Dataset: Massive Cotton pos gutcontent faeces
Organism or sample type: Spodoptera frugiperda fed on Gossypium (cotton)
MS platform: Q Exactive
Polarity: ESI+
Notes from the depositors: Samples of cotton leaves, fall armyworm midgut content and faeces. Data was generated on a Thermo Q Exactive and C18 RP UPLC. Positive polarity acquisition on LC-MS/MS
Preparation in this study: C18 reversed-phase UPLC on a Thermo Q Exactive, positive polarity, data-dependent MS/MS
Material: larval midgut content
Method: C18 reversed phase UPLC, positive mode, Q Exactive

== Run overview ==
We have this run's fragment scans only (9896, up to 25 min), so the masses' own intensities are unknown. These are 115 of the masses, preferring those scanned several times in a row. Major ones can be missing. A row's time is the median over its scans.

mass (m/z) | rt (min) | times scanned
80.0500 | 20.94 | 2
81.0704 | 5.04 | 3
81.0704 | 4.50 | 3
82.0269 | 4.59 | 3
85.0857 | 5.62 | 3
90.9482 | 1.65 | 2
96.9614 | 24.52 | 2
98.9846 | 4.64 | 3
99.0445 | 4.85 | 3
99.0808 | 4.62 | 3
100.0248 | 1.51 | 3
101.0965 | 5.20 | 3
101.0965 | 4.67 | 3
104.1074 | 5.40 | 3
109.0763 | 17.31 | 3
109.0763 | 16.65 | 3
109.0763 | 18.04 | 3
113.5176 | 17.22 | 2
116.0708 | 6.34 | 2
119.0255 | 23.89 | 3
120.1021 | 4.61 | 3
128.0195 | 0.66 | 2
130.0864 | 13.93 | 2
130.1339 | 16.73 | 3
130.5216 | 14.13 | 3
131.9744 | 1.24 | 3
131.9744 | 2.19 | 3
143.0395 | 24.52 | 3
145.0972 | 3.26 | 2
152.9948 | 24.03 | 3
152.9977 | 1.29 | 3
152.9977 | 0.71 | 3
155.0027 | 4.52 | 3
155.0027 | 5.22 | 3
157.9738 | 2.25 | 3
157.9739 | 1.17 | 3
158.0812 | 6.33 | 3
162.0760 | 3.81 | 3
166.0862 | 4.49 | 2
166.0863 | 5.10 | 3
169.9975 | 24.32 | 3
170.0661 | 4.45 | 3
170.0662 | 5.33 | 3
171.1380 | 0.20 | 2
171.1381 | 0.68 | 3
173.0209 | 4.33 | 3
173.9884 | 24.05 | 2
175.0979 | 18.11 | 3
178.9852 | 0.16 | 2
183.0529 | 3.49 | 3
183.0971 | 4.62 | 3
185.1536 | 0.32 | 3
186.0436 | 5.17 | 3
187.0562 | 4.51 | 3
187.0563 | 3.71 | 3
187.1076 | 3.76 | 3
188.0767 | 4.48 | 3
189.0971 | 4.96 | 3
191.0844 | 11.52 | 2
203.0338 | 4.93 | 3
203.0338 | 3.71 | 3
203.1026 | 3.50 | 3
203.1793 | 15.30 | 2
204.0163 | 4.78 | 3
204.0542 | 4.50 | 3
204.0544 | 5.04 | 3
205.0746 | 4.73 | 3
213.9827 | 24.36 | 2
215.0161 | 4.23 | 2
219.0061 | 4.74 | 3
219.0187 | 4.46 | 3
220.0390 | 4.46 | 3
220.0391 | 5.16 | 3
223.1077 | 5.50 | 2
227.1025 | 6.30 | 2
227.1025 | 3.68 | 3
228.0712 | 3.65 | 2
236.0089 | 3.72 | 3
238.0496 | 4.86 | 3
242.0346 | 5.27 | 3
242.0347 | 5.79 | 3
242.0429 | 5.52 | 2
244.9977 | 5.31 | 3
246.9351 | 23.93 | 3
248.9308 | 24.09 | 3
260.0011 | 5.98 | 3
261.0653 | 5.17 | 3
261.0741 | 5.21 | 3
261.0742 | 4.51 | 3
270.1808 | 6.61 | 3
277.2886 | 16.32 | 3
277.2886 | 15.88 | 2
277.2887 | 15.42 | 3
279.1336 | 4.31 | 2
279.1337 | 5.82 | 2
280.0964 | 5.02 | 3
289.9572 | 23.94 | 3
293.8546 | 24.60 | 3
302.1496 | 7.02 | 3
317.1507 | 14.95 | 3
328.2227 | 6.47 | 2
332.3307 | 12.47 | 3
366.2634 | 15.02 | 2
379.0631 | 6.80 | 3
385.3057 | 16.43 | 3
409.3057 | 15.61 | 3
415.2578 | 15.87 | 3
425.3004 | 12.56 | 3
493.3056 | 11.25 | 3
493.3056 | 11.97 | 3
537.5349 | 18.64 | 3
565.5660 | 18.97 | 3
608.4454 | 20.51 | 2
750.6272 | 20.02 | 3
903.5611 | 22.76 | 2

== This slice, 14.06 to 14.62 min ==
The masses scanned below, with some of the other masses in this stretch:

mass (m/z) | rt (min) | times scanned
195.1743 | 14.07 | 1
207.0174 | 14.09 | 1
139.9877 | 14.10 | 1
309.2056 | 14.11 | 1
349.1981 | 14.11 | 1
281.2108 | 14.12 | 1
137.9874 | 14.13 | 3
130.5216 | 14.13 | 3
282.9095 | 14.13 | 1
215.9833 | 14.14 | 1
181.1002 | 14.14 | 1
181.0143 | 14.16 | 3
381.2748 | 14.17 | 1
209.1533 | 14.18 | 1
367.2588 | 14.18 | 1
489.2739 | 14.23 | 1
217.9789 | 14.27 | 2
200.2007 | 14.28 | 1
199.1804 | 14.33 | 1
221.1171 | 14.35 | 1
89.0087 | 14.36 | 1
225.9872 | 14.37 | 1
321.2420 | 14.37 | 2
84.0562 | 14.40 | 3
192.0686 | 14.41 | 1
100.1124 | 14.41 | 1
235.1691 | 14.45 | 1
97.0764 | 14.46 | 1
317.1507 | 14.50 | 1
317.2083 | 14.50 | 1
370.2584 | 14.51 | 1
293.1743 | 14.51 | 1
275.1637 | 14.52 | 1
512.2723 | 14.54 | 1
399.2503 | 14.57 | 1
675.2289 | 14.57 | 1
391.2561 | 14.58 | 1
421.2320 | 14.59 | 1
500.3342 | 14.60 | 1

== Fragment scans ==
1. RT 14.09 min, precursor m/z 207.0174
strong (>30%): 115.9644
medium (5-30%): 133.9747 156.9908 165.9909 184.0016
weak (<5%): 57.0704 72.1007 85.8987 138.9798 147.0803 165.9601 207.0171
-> Likely inorganic or metal-containing ion.

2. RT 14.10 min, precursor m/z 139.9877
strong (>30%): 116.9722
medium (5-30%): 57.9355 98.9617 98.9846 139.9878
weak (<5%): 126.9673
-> Likely inorganic or metal-containing ion.

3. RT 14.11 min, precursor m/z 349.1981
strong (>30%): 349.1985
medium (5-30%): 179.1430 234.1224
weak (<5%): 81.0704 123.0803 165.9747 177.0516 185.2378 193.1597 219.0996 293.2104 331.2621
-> Best ion formula, uncertain: C18H30NaO5+. This ion alone may not settle the call.
Fragment ions: 81.0704 = C6H9+; 123.0803 = C8H11O+; 179.1430 = C12H19O+ loss of C6H11NaO4; 193.1597 = C13H21O+ loss of C5H9NaO4; 219.0996 = C11H16NaO3+ loss of C7H14O2; 293.2104 = C16H30NaO3+ loss of C2O2; 349.1985 = C18H30NaO5+ precursor

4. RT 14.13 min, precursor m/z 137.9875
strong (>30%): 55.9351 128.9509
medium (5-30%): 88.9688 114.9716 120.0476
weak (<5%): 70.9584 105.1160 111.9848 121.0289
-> Likely inorganic or metal-containing ion.

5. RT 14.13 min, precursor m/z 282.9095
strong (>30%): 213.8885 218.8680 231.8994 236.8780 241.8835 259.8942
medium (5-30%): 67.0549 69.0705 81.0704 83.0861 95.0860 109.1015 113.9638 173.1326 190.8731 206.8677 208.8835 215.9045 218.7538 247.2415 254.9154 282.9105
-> Likely inorganic or metal-containing ion.

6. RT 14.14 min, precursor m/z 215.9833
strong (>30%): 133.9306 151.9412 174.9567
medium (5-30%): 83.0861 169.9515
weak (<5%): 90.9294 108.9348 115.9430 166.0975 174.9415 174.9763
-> Likely inorganic or metal-containing ion.

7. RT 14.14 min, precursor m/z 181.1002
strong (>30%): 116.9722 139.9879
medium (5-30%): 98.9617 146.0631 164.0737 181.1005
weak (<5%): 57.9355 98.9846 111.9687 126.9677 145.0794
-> Best ion formula, uncertain: C6H17N2O2S+. This spectrum alone may not be enough to confirm it. Some main peaks are unassigned, so the spectrum may be mixed.

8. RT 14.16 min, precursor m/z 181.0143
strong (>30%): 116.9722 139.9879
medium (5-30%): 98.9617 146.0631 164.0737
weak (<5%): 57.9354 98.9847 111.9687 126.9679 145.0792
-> Likely inorganic or metal-containing ion.

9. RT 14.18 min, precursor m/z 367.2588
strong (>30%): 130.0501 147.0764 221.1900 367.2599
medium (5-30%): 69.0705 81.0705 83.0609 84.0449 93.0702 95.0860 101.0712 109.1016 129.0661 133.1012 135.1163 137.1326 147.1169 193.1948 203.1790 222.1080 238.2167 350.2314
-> C20H35N2O4+; most likely C20H34N2O4 as [M+H]+. No structure assigned. Class: Carboxylic acids and derivatives.
Fragment ions: 69.0705 = C5H9+; 81.0705 = C6H9+; 83.0609 = C4H7N2+; 84.0449 = C4H6NO+; 93.0702 = C7H9+; 95.0860 = C7H11+; 101.0712 = C4H9N2O+; 109.1016 = C8H13+; 129.0661 = C5H9N2O2+; 130.0501 = C5H8NO3+; 133.1012 = C10H13+; 135.1163 = C10H15+; 137.1326 = C10H17+; 147.0764 = C5H11N2O3+; 147.1169 = C11H15+; 193.1948 = C14H25+ loss of C6H10N2O4; 203.1790 = C15H23+ loss of C5H12N2O4; 221.1900 = C15H25O+ loss of C5H10N2O3; 238.2167 = C15H28NO+ loss of C5H7NO3; 367.2599 = C20H35N2O4+ precursor

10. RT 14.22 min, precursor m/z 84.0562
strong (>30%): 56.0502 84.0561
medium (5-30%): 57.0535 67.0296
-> C3H6N3+; most likely C3H5N3 as [M+H]+. No structure assigned.

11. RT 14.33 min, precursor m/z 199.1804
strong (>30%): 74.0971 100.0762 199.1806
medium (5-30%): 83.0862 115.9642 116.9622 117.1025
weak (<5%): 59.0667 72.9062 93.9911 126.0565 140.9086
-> C11H23N2O+; most likely C11H22N2O as [M+H]+. No structure assigned. Class: Organic carbonic acids and derivatives.
Structure candidates for C11H22N2O [M+H]+, most likely first: 3-cyclohexyl-1,1-diethylurea, CCN(CC)C(=O)NC1CCCCC1 0.20; something else 0.80
Fragment ions: 74.0971 = C4H12N+ loss of C7H11NO; 83.0862 = C6H11+ loss of C5H12N2O; 100.0762 = C5H10NO+ loss of C6H13N; 117.1025 = C5H13N2O+ loss of C6H10; 199.1806 = C11H23N2O+ precursor

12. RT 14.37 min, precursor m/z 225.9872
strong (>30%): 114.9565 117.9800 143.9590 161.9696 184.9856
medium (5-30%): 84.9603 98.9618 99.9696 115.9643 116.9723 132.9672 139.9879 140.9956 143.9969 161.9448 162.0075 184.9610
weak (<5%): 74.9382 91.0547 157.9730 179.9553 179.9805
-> Likely inorganic or metal-containing ion.

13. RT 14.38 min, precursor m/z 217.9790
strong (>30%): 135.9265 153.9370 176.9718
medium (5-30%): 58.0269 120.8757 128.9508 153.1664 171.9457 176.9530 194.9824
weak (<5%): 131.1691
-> Likely inorganic or metal-containing ion.

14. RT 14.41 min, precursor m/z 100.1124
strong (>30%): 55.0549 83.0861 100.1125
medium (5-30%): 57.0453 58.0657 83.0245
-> Ion formula C6H14N+; adduct and structure open. Class: Organonitrogen compounds.
Fragment ions: 55.0549 = C4H7+ loss of C2H7N; 58.0657 = C3H8N+ loss of C3H6; 83.0861 = C6H11+ loss of NH3; 100.1125 = C6H14N+ precursor

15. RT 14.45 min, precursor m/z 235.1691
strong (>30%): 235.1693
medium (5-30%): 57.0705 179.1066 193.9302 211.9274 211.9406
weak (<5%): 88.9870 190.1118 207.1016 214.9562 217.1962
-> Best ion formula, uncertain: C15H23O2+. Possibly formed in the source.

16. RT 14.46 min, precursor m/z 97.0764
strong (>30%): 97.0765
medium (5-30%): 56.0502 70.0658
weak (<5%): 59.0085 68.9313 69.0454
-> Best ion formula, uncertain: C5H9N2+.
Fragment ions: 56.0502 = C3H6N+ loss of C2H3N; 69.0454 = C3H5N2+ loss of C2H4; 70.0658 = C4H8N+ loss of HCN; 97.0765 = C5H9N2+ precursor

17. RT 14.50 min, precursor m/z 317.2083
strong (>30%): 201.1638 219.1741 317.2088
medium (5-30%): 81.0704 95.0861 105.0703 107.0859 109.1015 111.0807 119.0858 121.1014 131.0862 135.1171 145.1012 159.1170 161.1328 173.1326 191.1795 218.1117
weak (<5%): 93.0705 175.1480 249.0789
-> C18H30NaO3+; most likely C18H30O3 as [M+Na]+. No structure assigned. This ion alone may not settle the call.
Fragment ions: 81.0704 = C6H9+; 93.0705 = C7H9+; 95.0861 = C7H11+; 105.0703 = C8H9+; 107.0859 = C8H11+; 109.1015 = C8H13+; 111.0807 = C7H11O+; 119.0858 = C9H11+ loss of C9H19NaO3; 121.1014 = C9H13+ loss of C9H17NaO3; 131.0862 = C10H11+; 135.1171 = C10H15+ loss of C8H15NaO3; 145.1012 = C11H13+; 159.1170 = C12H15+; 161.1328 = C12H17+ loss of C6H13NaO3; 173.1326 = C13H17+; 175.1480 = C13H19+ loss of C5H11NaO3; 191.1795 = C14H23+ loss of C4H7NaO3; 201.1638 = C15H21+; 219.1741 = C15H23O+ loss of C3H7NaO2; 317.2088 = C18H30NaO3+ precursor

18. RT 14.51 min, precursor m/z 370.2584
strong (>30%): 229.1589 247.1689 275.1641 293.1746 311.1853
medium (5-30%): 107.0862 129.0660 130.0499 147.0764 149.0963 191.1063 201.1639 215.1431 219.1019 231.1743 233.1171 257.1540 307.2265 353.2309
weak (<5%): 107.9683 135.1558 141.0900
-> C20H36NO5+; most likely C20H32O5 as [M+NH4]+. No structure assigned.
Fragment ions: 107.0862 = C8H11+; 149.0963 = C10H13O+; 191.1063 = C12H15O2+; 201.1639 = C15H21+; 257.1540 = C17H21O2+; 275.1641 = C17H23O3+; 293.1746 = C17H25O4+; 307.2265 = C19H31O3+ loss of CH5NO2; 311.1853 = C17H27O5+ loss of C3H9N

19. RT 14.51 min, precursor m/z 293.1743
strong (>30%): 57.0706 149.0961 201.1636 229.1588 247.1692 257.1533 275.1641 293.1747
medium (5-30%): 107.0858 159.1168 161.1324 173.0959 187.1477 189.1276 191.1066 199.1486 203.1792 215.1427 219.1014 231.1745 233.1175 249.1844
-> Ion formula C17H25O4+; adduct and structure open.
Fragment ions: 57.0706 = C4H9+; 107.0858 = C8H11+ loss of C9H14O4; 149.0961 = C10H13O+ loss of C7H12O3; 159.1168 = C12H15+ loss of C5H10O4; 161.1324 = C12H17+ loss of C5H8O4; 173.0959 = C12H13O+ loss of C5H12O3; 187.1477 = C14H19+ loss of C3H6O4; 189.1276 = C13H17O+ loss of C4H8O3; 191.1066 = C12H15O2+ loss of C5H10O2; 199.1486 = C15H19+ loss of C2H6O4; 201.1636 = C15H21+ loss of C2H4O4; 203.1792 = C15H23+ loss of C2H2O4; 215.1427 = C15H19O+ loss of C2H6O3; 219.1014 = C13H15O3+ loss of C4H10O; 229.1588 = C16H21O+ loss of CH2O2 + H2O; 231.1745 = C16H23O+ loss of CH2O3; 233.1175 = C14H17O3+ loss of C3H8O; 247.1692 = C16H23O2+ loss of CH2O2; 257.1533 = C17H21O2+ loss of 2 H2O; 275.1641 = C17H23O3+ loss of H2O; 293.1747 = C17H25O4+ precursor

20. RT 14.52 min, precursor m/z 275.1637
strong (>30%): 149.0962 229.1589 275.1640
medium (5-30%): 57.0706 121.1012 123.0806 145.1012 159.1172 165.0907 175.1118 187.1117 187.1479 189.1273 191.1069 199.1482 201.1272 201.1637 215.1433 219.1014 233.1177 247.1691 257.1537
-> Ion formula C17H23O3+; adduct and structure open.
Fragment ions: 57.0706 = C4H9+; 121.1012 = C9H13+ loss of C8H10O3; 123.0806 = C8H11O+ loss of C9H12O2; 145.1012 = C11H13+ loss of C6H10O3; 149.0962 = C10H13O+ loss of C7H10O2; 159.1172 = C12H15+ loss of C5H8O3; 165.0907 = C10H13O2+ loss of C7H10O; 175.1118 = C12H15O+ loss of C5H8O2; 187.1117 = C13H15O+ loss of C4H8O2; 187.1479 = C14H19+ loss of C3H4O3; 189.1273 = C13H17O+ loss of C4H6O2; 191.1069 = C12H15O2+ loss of C5H8O; 199.1482 = C15H19+ loss of C2H4O3; 201.1272 = C14H17O+ loss of C3H6O2; 201.1637 = C15H21+ loss of C2H2O3; 215.1433 = C15H19O+ loss of C2H4O2; 219.1014 = C13H15O3+ loss of C4H8; 229.1589 = C16H21O+ loss of CH2O2; 233.1177 = C14H17O3+ loss of C3H6; 247.1691 = C16H23O2+ loss of CO; 257.1537 = C17H21O2+ loss of H2O; 275.1640 = C17H23O3+ precursor

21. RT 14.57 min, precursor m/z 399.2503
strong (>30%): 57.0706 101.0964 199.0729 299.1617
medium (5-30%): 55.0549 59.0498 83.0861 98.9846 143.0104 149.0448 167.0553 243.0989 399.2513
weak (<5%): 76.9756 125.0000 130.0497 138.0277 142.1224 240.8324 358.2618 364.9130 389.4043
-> C18H39O7P, seen as [M+H]+; assigned to Tri(butoxyethyl)phosphate, CCCCOCCOP(=O)(OCCOCCCC)OCCOCCCC. Class: Organic phosphoric acids and derivatives.
Structure candidates for C18H39O7P [M+H]+, most likely first: Tri(butoxyethyl)phosphate, CCCCOCCOP(=O)(OCCOCCCC)OCCOCCCC 0.96; something else 0.04
Fragment ions: 55.0549 = C4H7+; 57.0706 = C4H9+ (*CCCC); 59.0498 = C3H7O+; 83.0861 = C6H11+; 98.9846 = H4O4P+; 101.0964 = C6H13O+ (*CCOCCCC); 125.0000 = C2H6O4P+; 143.0104 = C2H8O5P+; 199.0729 = C6H16O5P+; 243.0989 = C8H20O6P+ loss of C10H20O; 299.1617 = C12H28O6P+ (*OP(=O)(OCCOCCCC)OCCOCCCC); 399.2513 = C18H40O7P+ precursor

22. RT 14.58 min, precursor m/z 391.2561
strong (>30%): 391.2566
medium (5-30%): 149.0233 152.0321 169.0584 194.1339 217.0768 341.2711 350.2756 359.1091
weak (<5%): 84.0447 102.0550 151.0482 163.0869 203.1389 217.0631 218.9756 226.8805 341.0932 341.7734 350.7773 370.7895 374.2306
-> Ion formula C20H36N2NaO4+; adduct and structure open. This ion alone may not settle the call.

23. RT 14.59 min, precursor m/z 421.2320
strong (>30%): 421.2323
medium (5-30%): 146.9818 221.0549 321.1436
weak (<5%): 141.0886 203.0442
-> Appears at about the same time as scan 21, and together they fit one molecule, C18H39O7P, as [M+H]+ there and [M+Na]+ here. The ion is then C18H39NaO7P+.
Structure candidates for C18H39O7P [M+Na]+, most likely first: Tri(butoxyethyl)phosphate, CCCCOCCOP(=O)(OCCOCCCC)OCCOCCCC 0.17; something else 0.83
Fragment ions: 141.0886 = C6H14NaO2+; 146.9818 = C2H5NaO4P+; 203.0442 = C6H13NaO4P+; 221.0549 = C6H15NaO5P+; 321.1436 = C12H27NaO6P+ loss of C6H12O; 421.2323 = C18H39NaO7P+ precursor

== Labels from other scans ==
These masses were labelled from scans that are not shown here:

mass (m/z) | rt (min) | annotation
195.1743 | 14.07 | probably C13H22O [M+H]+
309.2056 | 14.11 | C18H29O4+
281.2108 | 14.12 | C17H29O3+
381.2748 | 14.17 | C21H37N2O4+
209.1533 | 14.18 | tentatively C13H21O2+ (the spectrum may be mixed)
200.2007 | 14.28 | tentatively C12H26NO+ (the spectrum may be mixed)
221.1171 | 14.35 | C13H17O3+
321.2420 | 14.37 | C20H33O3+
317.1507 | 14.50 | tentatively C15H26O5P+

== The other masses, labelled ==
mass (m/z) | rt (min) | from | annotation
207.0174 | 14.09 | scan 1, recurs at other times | probably an inorganic or metal-containing ion (perhaps background, or a peak's tail)
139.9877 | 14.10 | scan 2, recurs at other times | probably an inorganic or metal-containing ion (perhaps background, or a peak's tail)
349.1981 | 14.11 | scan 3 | tentatively C18H30NaO5+
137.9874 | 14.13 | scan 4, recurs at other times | probably an inorganic or metal-containing ion (perhaps background, or a peak's tail)
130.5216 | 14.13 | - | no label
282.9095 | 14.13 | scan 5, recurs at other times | probably an inorganic or metal-containing ion (perhaps background, or a peak's tail)
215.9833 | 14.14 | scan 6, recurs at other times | probably an inorganic or metal-containing ion (perhaps background, or a peak's tail)
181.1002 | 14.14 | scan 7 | tentatively C6H17N2O2S+ (the spectrum may be mixed)
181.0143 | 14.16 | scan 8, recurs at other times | probably an inorganic or metal-containing ion (perhaps background, or a peak's tail)
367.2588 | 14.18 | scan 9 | probably C20H34N2O4 [M+H]+
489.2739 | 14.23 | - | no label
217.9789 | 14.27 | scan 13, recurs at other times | probably an inorganic or metal-containing ion (perhaps background, or a peak's tail)
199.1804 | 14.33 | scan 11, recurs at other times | probably C11H22N2O [M+H]+ (perhaps background, or a peak's tail)
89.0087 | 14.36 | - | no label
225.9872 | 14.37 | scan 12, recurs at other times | probably an inorganic or metal-containing ion (perhaps background, or a peak's tail)
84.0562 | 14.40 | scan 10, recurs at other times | probably C3H5N3 [M+H]+ (perhaps background, or a peak's tail)
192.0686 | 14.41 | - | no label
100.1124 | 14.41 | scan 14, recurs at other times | C6H14N+ (perhaps background, or a peak's tail)
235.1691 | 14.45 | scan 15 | tentatively C15H23O2+
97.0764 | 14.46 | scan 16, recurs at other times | tentatively C5H9N2+ (perhaps background, or a peak's tail)
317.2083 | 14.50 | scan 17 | probably C18H30O3 [M+Na]+
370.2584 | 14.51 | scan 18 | probably C20H32O5 [M+NH4]+
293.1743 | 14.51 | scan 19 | C17H25O4+
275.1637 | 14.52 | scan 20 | C17H23O3+
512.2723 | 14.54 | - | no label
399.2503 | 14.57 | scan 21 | Tri(butoxyethyl)phosphate, C18H39O7P [M+H]+, usually a lab contaminant
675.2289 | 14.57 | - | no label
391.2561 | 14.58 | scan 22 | probably C20H36N2NaO4+
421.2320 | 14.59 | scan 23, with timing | probably [M+Na]+ of the molecule that gives 399.2503 (Tri(butoxyethyl)phosphate), usually a lab contaminant
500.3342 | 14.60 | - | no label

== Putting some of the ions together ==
- At 14.57 min, 2 masses probably come from one molecule, Tri(butoxyethyl)phosphate (C18H39O7P), usually a lab contaminant: 399.2503 [M+H]+ and 421.2320 [M+Na]+.